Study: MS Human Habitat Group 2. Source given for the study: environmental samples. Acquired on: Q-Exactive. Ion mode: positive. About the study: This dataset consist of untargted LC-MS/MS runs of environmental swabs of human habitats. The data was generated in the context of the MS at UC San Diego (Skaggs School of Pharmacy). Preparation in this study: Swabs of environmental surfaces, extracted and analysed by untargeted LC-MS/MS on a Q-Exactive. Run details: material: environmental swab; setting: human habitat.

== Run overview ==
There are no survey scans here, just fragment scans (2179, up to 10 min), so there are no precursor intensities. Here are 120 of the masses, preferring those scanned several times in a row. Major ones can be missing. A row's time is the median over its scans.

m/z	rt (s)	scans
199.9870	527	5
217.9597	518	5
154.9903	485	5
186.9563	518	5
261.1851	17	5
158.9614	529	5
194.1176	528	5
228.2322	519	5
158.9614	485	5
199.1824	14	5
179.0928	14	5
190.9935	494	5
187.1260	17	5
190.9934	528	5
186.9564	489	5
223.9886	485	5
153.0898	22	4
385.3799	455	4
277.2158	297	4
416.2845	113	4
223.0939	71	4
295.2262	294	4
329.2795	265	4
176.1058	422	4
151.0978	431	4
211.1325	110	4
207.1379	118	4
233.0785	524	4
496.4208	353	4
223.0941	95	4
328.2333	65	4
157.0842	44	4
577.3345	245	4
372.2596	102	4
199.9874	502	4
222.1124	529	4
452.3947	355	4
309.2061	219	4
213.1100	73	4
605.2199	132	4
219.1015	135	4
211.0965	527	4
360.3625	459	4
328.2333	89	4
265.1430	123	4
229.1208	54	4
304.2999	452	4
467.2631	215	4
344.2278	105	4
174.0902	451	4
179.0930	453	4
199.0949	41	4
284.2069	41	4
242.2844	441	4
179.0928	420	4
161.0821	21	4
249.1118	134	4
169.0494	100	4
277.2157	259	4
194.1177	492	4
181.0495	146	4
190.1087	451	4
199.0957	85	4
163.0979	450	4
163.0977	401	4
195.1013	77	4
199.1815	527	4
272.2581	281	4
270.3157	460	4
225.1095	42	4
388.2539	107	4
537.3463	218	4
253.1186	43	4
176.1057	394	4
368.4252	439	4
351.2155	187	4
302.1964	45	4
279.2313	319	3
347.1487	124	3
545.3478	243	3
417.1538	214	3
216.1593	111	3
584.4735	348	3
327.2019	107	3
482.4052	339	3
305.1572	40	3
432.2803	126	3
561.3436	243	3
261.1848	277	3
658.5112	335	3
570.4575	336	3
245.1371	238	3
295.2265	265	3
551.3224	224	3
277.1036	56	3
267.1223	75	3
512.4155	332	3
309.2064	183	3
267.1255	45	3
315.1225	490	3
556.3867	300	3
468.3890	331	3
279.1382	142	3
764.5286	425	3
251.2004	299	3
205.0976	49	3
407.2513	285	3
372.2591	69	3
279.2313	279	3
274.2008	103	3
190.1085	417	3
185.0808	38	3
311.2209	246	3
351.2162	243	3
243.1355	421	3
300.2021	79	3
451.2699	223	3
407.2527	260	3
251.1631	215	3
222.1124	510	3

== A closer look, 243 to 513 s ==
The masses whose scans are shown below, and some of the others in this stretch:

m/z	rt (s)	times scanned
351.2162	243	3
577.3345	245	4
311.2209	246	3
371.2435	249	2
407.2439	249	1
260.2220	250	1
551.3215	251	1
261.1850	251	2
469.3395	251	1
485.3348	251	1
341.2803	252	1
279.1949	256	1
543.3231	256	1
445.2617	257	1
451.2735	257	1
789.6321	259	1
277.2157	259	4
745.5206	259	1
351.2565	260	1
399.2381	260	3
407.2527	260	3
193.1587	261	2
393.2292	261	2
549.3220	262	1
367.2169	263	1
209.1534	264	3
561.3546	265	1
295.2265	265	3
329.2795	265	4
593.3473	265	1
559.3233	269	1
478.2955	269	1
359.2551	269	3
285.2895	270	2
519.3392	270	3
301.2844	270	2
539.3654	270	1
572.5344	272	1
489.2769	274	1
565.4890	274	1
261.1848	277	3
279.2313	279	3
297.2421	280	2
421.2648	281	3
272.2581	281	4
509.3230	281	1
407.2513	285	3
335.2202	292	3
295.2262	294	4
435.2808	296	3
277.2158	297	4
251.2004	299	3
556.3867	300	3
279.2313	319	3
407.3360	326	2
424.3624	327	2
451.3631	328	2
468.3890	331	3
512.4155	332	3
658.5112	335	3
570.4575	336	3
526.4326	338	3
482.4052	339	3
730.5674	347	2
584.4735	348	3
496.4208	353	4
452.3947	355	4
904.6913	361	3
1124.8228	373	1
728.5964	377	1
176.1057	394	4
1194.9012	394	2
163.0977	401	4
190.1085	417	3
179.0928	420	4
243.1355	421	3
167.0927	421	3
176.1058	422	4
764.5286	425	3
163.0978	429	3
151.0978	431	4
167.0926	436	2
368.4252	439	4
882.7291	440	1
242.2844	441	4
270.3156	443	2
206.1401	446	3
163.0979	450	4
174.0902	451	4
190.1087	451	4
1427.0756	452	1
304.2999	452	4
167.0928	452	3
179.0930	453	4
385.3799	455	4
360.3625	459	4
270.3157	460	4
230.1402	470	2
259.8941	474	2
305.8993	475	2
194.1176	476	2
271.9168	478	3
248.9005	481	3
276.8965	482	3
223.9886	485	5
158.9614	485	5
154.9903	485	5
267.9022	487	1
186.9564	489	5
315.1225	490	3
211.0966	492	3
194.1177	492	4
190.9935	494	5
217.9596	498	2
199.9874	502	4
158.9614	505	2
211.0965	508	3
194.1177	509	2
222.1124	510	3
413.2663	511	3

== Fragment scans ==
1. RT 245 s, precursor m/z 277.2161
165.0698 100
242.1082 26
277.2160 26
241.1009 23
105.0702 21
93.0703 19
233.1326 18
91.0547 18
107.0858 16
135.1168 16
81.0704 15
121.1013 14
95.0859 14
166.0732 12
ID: Composition C18H29O2+; not identified further.

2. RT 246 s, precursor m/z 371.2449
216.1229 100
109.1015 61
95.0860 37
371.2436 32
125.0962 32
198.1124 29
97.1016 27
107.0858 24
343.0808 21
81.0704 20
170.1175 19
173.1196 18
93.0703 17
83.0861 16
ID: By mass alone: 109.1015 C8H13+, 107.0858 C8H11+, 97.1016 C7H13+, 95.0860 C7H11+, 81.0704 C6H9+.

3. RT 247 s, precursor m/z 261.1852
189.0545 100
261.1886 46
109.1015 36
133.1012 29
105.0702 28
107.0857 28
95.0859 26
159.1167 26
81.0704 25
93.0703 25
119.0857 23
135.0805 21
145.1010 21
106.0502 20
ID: Composition C17H25O2+; not identified further.

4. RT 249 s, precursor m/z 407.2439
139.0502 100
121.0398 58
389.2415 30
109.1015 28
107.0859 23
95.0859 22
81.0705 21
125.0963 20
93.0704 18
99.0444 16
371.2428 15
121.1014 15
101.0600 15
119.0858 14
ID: By mass alone: 139.0502 C6H7N2O2+, 109.1015 C8H13+, 107.0859 C8H11+, 95.0859 C7H11+, 81.0705 C6H9+.

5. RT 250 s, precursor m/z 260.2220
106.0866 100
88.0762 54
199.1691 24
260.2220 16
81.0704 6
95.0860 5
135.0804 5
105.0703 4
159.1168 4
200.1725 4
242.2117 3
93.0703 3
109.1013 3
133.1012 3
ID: Likely N,N-bis(2-hydroxyethyl)decanamide, CCCCCCCCCC(=O)N(CCO)CCO (C14H29NO3, [M+H]+). Likely class: Fatty Acyls.
Ranked candidates for C14H29NO3 [M+H]+:
0.72 N,N-bis(2-hydroxyethyl)decanamide, CCCCCCCCCC(=O)N(CCO)CCO
0.28 something else

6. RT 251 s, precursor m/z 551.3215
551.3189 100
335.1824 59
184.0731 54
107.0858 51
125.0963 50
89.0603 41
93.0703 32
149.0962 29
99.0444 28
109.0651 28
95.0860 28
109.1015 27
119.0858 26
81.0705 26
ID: By mass alone: 149.0962 C10H13O+, 107.0858 C8H11+, 99.0444 C5H7O2+, 93.0703 C7H9+, 89.0603 C4H9O2+.

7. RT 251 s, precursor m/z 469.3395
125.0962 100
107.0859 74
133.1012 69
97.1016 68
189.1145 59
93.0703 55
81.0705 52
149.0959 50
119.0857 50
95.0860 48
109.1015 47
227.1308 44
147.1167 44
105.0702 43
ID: By mass alone: 133.1012 C10H13+, 107.0859 C8H11+, 97.1016 C7H13+, 93.0703 C7H9+, 81.0705 C6H9+.

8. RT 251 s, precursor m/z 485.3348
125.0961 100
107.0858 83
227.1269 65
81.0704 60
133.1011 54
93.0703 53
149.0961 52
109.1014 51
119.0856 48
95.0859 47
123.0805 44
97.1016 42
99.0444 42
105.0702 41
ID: By mass alone: 149.0961 C10H13O+, 133.1011 C10H13+, 107.0858 C8H11+, 93.0703 C7H9+, 81.0704 C6H9+. Ranked ion formulas (unconfirmed): C22H50N2O7P+, score 0.10; C29H45N2O4+, score 0.10.

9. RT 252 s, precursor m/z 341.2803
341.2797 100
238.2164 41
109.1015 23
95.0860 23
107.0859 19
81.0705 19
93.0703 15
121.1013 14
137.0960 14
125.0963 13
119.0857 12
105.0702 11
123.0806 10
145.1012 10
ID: By mass alone: 109.1015 C8H13+, 107.0859 C8H11+, 95.0860 C7H11+, 93.0703 C7H9+, 81.0705 C6H9+. Ranked ion formulas (unconfirmed): C19H37N2O3+, score 0.64. The first would be C19H36N2O3 as [M+H]+.

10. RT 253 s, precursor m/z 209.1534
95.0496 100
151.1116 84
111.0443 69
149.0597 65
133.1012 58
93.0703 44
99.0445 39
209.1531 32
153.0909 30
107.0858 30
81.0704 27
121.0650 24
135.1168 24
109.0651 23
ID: Composition C13H21O2+; not identified further.

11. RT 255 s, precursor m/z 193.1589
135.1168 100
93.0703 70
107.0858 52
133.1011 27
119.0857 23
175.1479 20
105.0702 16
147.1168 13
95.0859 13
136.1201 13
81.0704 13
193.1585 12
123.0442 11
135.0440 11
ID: Composition C13H21O+; not identified further.

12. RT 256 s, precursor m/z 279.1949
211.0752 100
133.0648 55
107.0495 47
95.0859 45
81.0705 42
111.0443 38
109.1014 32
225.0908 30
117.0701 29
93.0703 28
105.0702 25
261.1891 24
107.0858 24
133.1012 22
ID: Composition C17H27O3+; not identified further.
Ranked candidates for C17H26O3 [M+H]+:
0.06 Panaxytriol, C=CC(O)C#CC#CCC(O)C(O)CCCCCCC
0.05 11-(4-hydroxyphenyl)undecanoic acid, O=C(O)CCCCCCCCCCc1ccc(O)cc1
0.89 something else

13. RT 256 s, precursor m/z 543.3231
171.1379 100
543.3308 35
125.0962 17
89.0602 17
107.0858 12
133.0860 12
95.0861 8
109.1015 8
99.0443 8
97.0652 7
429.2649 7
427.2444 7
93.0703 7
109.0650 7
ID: By mass alone: 133.0860 C6H13O3+, 109.1015 C8H13+, 107.0858 C8H11+, 95.0861 C7H11+, 89.0602 C4H9O2+.

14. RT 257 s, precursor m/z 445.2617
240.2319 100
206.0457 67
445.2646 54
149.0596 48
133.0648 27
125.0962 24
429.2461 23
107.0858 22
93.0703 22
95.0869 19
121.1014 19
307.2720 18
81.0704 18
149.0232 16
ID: By mass alone: 107.0858 C8H11+, 93.0703 C7H9+, 81.0704 C6H9+.

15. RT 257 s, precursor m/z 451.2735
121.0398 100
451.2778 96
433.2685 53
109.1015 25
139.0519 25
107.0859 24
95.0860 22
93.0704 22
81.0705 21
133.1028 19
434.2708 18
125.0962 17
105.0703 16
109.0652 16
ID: By mass alone: 109.1015 C8H13+, 107.0859 C8H11+, 95.0860 C7H11+, 93.0704 C7H9+, 81.0705 C6H9+.

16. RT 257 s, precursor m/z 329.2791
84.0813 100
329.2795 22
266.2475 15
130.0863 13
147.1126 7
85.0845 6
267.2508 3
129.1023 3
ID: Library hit: Lauroyl Lysine; C18H36N2O3; [M+H]+; CCCCCCCCCCCC(=O)NCCCCC(N)C(=O)O. Could also be Lys-C12:0.

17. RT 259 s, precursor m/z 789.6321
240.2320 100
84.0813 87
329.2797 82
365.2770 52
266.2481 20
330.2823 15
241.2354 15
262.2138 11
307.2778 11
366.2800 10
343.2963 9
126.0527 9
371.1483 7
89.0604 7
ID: By mass alone: 89.0604 C4H9O2+, 84.0813 C5H10N+.

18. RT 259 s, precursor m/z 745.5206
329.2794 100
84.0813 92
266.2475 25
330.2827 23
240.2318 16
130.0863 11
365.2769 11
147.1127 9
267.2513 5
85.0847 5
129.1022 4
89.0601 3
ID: Best ion formula, uncertain: C38H75KN4NaO6+. This ion alone may not settle the call.

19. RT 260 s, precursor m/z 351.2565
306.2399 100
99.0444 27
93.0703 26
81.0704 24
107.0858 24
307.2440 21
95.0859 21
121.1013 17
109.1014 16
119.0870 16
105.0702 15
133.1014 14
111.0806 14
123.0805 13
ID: By mass alone: 107.0858 C8H11+, 99.0444 C5H7O2+, 95.0859 C7H11+, 93.0703 C7H9+, 81.0704 C6H9+.

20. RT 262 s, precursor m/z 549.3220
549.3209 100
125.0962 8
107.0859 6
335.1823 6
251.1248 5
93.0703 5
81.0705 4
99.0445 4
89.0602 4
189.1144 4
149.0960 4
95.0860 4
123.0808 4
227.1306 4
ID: By mass alone: 107.0859 C8H11+, 99.0445 C5H7O2+, 93.0703 C7H9+, 89.0602 C4H9O2+, 81.0705 C6H9+.

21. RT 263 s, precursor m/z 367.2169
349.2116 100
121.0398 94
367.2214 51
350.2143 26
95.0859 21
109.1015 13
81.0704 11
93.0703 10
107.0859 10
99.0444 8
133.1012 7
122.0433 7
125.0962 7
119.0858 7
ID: By mass alone: 109.1015 C8H13+, 107.0859 C8H11+, 95.0859 C7H11+, 93.0703 C7H9+, 81.0704 C6H9+.

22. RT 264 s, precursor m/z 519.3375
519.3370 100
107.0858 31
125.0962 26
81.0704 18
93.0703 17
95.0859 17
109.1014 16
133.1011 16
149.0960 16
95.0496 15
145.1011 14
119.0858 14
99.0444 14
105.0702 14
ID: By mass alone: 109.1014 C8H13+, 107.0858 C8H11+, 95.0859 C7H11+, 93.0703 C7H9+, 81.0704 C6H9+.

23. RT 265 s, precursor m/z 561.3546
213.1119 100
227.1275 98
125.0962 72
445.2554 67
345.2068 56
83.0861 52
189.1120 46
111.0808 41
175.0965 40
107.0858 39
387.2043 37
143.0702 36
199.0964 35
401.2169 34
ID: By mass alone: 143.0702 C7H11O3+, 111.0808 C7H11O+, 107.0858 C8H11+, 83.0861 C6H11+.

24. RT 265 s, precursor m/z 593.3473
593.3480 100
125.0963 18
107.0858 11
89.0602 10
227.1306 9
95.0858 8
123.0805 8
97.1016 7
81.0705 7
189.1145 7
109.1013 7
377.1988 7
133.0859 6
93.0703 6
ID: By mass alone: 107.0858 C8H11+, 97.1016 C7H13+, 95.0858 C7H11+, 89.0602 C4H9O2+, 81.0705 C6H9+.

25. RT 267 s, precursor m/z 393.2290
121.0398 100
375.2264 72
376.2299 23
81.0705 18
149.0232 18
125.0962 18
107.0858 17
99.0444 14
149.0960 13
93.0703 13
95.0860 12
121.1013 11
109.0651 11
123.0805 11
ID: By mass alone: 107.0858 C8H11+, 99.0444 C5H7O2+, 95.0860 C7H11+, 93.0703 C7H9+, 81.0705 C6H9+.

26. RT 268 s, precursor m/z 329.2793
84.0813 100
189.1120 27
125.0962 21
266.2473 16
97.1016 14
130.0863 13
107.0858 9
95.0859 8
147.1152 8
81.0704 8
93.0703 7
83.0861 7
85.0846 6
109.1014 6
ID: Ion C18H37N2O3+, likely [M+H]+ of C18H36N2O3; structure open.
Ranked candidates for C18H36N2O3 [M+H]+:
0.26 Lauroyl Lysine, CCCCCCCCCCCC(=O)NCCCCC(N)C(=O)O
0.08 Lys-C12:0, CCCCCCCCCCCC(=O)NC(CCCCN)C(=O)O
0.66 something else

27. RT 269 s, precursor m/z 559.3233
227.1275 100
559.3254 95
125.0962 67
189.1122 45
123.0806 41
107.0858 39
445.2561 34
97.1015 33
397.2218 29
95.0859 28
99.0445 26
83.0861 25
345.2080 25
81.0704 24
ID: By mass alone: 107.0858 C8H11+, 99.0445 C5H7O2+, 97.1015 C7H13+, 95.0859 C7H11+, 83.0861 C6H11+. Ranked ion formulas (unconfirmed): C27H47N2O10+, score 0.14.

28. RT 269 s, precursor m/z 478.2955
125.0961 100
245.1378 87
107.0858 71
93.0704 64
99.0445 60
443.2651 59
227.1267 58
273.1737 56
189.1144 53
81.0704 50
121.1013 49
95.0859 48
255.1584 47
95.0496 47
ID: By mass alone: 107.0858 C8H11+, 99.0445 C5H7O2+, 95.0859 C7H11+, 93.0704 C7H9+, 81.0704 C6H9+.

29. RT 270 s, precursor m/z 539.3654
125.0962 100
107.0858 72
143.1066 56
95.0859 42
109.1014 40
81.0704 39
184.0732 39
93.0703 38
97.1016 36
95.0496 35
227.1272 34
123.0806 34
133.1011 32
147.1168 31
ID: By mass alone: 109.1014 C8H13+, 107.0858 C8H11+, 95.0859 C7H11+, 93.0703 C7H9+, 81.0704 C6H9+.

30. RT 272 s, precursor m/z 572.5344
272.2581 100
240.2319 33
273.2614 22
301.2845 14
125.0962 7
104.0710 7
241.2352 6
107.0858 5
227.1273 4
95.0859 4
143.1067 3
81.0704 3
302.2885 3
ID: By mass alone: 104.0710 C4H10NO2+.

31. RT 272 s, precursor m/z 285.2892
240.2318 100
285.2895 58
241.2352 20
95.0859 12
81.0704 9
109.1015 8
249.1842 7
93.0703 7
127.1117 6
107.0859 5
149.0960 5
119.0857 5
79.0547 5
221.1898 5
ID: Precursor loses C2H7N to 240.2318. Ion C17H37N2O+, likely [M+H]+ of C17H36N2O; structure open. This scan alone may not settle the call.

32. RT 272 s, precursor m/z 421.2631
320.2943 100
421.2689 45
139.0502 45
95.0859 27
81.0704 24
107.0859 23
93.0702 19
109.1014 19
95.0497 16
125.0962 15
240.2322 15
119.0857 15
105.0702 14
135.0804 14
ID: By mass alone: 139.0502 C6H7N2O2+, 107.0859 C8H11+, 95.0859 C7H11+, 93.0702 C7H9+, 81.0704 C6H9+. Ranked ion formulas (unconfirmed): C22H37N4O2S+, score 0.15.

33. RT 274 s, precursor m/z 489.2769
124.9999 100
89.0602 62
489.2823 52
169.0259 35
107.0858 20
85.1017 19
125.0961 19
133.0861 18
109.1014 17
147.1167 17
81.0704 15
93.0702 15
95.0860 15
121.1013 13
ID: By mass alone: 133.0861 C6H13O3+, 109.1014 C8H13+, 107.0858 C8H11+, 89.0602 C4H9O2+, 85.1017 C6H13+.

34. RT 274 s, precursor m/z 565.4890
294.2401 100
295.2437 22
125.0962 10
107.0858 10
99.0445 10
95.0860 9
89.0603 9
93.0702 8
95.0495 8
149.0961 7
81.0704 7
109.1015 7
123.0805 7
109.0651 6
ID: [2M+Na]+ of C16H33NO2; a weak lead is 2-(Dodecyldimethylammonio)acetate, CCCCCCCCCCCC[N+](C)(C)CC(=O)[O-] or something close to it. This ion alone may not settle the call.

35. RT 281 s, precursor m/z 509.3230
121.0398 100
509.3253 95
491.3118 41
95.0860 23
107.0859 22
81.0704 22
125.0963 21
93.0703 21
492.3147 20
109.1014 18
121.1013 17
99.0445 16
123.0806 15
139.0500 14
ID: Precursor loses H2O to 491.3118. Ion C30H46NaO5+, likely [M+Na]+ of C30H46O5; structure open.

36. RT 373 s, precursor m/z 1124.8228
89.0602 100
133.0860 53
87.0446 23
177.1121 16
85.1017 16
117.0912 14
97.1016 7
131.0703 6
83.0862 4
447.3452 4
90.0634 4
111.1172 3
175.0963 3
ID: [M+NH4]+ of C56H114O20; a weak lead is CCCCCCCCCCCCCCCCCCOCCOCCOCCOCCOCCOCCOCCOCCOCCOCCOCCOCCOCCOCCOCCOCCOCCOCCOCCO or something close to it.
Ranked candidates for C56H114O20 [M+NH4]+:
0.41 CCCCCCCCCCCCCCCCCCOCCOCCOCCOCCOCCOCCOCCOCCOCCOCCOCCOCCOCCOCCOCCOCCOCCOCCOCCO
0.59 something else

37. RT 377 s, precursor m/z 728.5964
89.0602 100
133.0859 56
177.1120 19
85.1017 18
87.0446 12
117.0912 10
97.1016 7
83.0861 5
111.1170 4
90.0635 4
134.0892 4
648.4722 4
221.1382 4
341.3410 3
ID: By mass alone: 133.0859 C6H13O3+, 117.0912 C6H13O2+, 89.0602 C4H9O2+, 87.0446 C4H7O2+, 85.1017 C6H13+.

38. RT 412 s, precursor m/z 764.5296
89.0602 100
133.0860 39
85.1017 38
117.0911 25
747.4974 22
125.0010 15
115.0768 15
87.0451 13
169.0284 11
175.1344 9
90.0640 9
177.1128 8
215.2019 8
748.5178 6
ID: By mass alone: 133.0860 C6H13O3+, 117.0911 C6H13O2+, 89.0602 C4H9O2+, 85.1017 C6H13+.

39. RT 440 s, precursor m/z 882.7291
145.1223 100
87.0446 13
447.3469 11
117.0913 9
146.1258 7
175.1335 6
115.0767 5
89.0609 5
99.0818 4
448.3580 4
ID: By mass alone: 145.1223 C8H17O2+, 117.0913 C6H13O2+, 87.0446 C4H7O2+.

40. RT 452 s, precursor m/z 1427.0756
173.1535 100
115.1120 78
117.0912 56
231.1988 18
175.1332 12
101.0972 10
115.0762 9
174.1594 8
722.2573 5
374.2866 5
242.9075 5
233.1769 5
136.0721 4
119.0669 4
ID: By mass alone: 117.0912 C6H13O2+, 115.1120 C7H15O+.

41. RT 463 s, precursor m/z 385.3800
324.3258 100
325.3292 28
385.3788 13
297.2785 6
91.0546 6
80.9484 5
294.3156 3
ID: Ion C23H49N2O2+, likely [M+H]+ of C23H48N2O2; structure open.
Ranked candidates for C23H48N2O2 [M+H]+:
0.49 N,N-dimethyl-3-(octadecanoylamino)propan-1-amine oxide, CCCCCCCCCCCCCCCCCC(=O)NCCC[N+](C)(C)[O-]
0.51 something else

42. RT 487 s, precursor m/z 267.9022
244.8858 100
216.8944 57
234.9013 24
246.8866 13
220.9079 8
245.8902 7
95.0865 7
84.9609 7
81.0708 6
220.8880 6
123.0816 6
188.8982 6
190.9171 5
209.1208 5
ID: Likely inorganic or metal-containing ion.

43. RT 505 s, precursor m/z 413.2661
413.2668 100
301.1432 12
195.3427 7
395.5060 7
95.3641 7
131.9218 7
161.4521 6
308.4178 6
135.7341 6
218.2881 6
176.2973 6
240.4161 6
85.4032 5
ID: Composition C24H38NaO4+; not identified further. This scan alone may not settle the call.

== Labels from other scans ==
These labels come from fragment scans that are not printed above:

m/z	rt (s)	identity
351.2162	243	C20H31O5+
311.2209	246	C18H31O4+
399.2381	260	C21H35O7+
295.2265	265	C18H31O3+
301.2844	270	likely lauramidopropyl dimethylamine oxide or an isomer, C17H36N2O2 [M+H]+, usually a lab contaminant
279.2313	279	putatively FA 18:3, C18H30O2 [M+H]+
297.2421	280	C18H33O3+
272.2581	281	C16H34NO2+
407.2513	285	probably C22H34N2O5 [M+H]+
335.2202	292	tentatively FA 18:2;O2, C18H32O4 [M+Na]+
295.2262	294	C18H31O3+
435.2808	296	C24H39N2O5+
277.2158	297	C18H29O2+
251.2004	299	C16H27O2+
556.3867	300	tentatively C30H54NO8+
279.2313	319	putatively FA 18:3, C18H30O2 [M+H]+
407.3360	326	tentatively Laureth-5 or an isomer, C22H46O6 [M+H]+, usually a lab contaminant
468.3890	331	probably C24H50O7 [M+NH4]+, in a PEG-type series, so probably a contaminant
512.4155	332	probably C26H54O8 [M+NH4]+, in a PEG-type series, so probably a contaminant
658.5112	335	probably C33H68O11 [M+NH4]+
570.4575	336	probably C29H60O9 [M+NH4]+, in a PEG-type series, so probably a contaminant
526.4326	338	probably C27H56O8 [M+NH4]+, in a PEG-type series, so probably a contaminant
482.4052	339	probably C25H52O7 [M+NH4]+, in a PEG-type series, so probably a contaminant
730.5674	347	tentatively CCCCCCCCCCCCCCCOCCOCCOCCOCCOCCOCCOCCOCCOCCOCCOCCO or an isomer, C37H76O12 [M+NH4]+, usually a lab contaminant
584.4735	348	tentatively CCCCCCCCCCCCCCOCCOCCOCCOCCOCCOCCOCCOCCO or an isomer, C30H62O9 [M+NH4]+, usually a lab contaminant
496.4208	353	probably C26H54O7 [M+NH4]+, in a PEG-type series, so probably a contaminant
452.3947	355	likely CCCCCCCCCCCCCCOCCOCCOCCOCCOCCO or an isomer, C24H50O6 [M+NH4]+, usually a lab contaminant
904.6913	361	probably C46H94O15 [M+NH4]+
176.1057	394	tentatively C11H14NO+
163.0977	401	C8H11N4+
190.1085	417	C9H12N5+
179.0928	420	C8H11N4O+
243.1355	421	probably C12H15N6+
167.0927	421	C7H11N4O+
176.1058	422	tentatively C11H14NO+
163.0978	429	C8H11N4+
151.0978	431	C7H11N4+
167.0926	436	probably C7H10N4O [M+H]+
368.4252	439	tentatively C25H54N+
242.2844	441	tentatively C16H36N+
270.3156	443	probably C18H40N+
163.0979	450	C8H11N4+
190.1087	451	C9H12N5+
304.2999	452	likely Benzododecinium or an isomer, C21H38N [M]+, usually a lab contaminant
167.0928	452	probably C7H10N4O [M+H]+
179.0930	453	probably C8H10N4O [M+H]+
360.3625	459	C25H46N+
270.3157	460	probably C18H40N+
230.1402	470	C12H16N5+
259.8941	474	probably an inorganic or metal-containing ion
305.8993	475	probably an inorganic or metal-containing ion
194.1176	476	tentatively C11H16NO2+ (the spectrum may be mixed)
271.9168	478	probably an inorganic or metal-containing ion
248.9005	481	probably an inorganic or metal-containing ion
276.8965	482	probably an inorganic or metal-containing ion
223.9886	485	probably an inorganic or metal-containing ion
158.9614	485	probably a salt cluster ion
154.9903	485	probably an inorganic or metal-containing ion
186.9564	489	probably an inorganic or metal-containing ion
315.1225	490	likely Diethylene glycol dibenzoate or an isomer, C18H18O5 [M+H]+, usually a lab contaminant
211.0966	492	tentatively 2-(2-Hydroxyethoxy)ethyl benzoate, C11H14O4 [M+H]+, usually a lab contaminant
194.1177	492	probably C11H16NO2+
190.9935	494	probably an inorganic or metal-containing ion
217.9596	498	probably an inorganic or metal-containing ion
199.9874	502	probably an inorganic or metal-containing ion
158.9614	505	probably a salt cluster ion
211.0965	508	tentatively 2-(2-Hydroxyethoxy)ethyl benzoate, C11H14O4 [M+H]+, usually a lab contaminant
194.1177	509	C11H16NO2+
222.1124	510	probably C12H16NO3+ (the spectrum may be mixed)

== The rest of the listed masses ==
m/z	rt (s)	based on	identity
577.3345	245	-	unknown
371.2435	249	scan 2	unknown
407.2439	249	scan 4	unknown
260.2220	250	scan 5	likely N,N-bis(2-hydroxyethyl)decanamide, C14H29NO3 [M+H]+, usually a lab contaminant
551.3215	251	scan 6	unknown
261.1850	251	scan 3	C17H25O2+
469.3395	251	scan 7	unknown
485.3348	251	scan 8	unknown
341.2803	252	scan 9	unknown
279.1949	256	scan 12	C17H27O3+
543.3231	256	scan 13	unknown
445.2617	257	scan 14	unknown
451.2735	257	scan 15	unknown
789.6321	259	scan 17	unknown
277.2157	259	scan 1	C18H29O2+
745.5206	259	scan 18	tentatively C38H75KN4NaO6+
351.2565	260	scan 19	unknown
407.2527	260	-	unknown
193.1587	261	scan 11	C13H21O+
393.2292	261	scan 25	unknown
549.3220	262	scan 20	unknown
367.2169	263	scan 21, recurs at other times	unknown (perhaps background, or a peak's tail)
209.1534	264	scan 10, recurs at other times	C13H21O2+ (perhaps background, or a peak's tail)
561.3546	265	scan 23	unknown
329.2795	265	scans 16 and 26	putatively Lauroyl Lysine or an isomer, C18H36N2O3 [M+H]+
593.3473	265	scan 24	unknown
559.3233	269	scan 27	unknown
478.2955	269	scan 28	unknown
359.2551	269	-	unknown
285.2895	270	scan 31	probably C17H36N2O [M+H]+
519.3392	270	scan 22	unknown
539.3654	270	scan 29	unknown
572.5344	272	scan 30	unknown
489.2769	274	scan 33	unknown
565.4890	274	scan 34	tentatively 2-(Dodecyldimethylammonio)acetate or an isomer, C16H33NO2 [2M+Na]+, usually a lab contaminant
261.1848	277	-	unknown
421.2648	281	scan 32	unknown
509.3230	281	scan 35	probably C30H46O5 [M+Na]+
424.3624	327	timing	probably [M+NH4]+ of the molecule that gives 407.3360 (tentatively Laureth-5 or an isomer), usually a lab contaminant
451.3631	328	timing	probably [M+H]+ of the molecule that gives 468.3890 (C24H50O7), in a PEG-type series, so probably a contaminant
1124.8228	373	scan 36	tentatively CCCCCCCCCCCCCCCCCCOCCOCCOCCOCCOCCOCCOCCOCCOCCOCCOCCOCCOCCOCCOCCOCCOCCOCCOCCO or an isomer, C56H114O20 [M+NH4]+, usually a lab contaminant
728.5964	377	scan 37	unknown
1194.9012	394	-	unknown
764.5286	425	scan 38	unknown
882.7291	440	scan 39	unknown
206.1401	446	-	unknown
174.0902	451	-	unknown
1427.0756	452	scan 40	unknown
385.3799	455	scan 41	probably C23H48N2O2 [M+H]+
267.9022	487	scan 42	probably an inorganic or metal-containing ion
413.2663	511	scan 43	probably C24H38NaO4+

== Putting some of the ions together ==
- At 326 s, 2 masses probably come from one molecule, tentatively Laureth-5 or an isomer (C22H46O6), usually a lab contaminant: 407.3360 [M+H]+ and 424.3624 [M+NH4]+.
- At 331 s, 2 masses probably come from one molecule, C24H50O7, in a PEG-type series, so probably a contaminant: 468.3890 [M+NH4]+ and 451.3631 [M+H]+.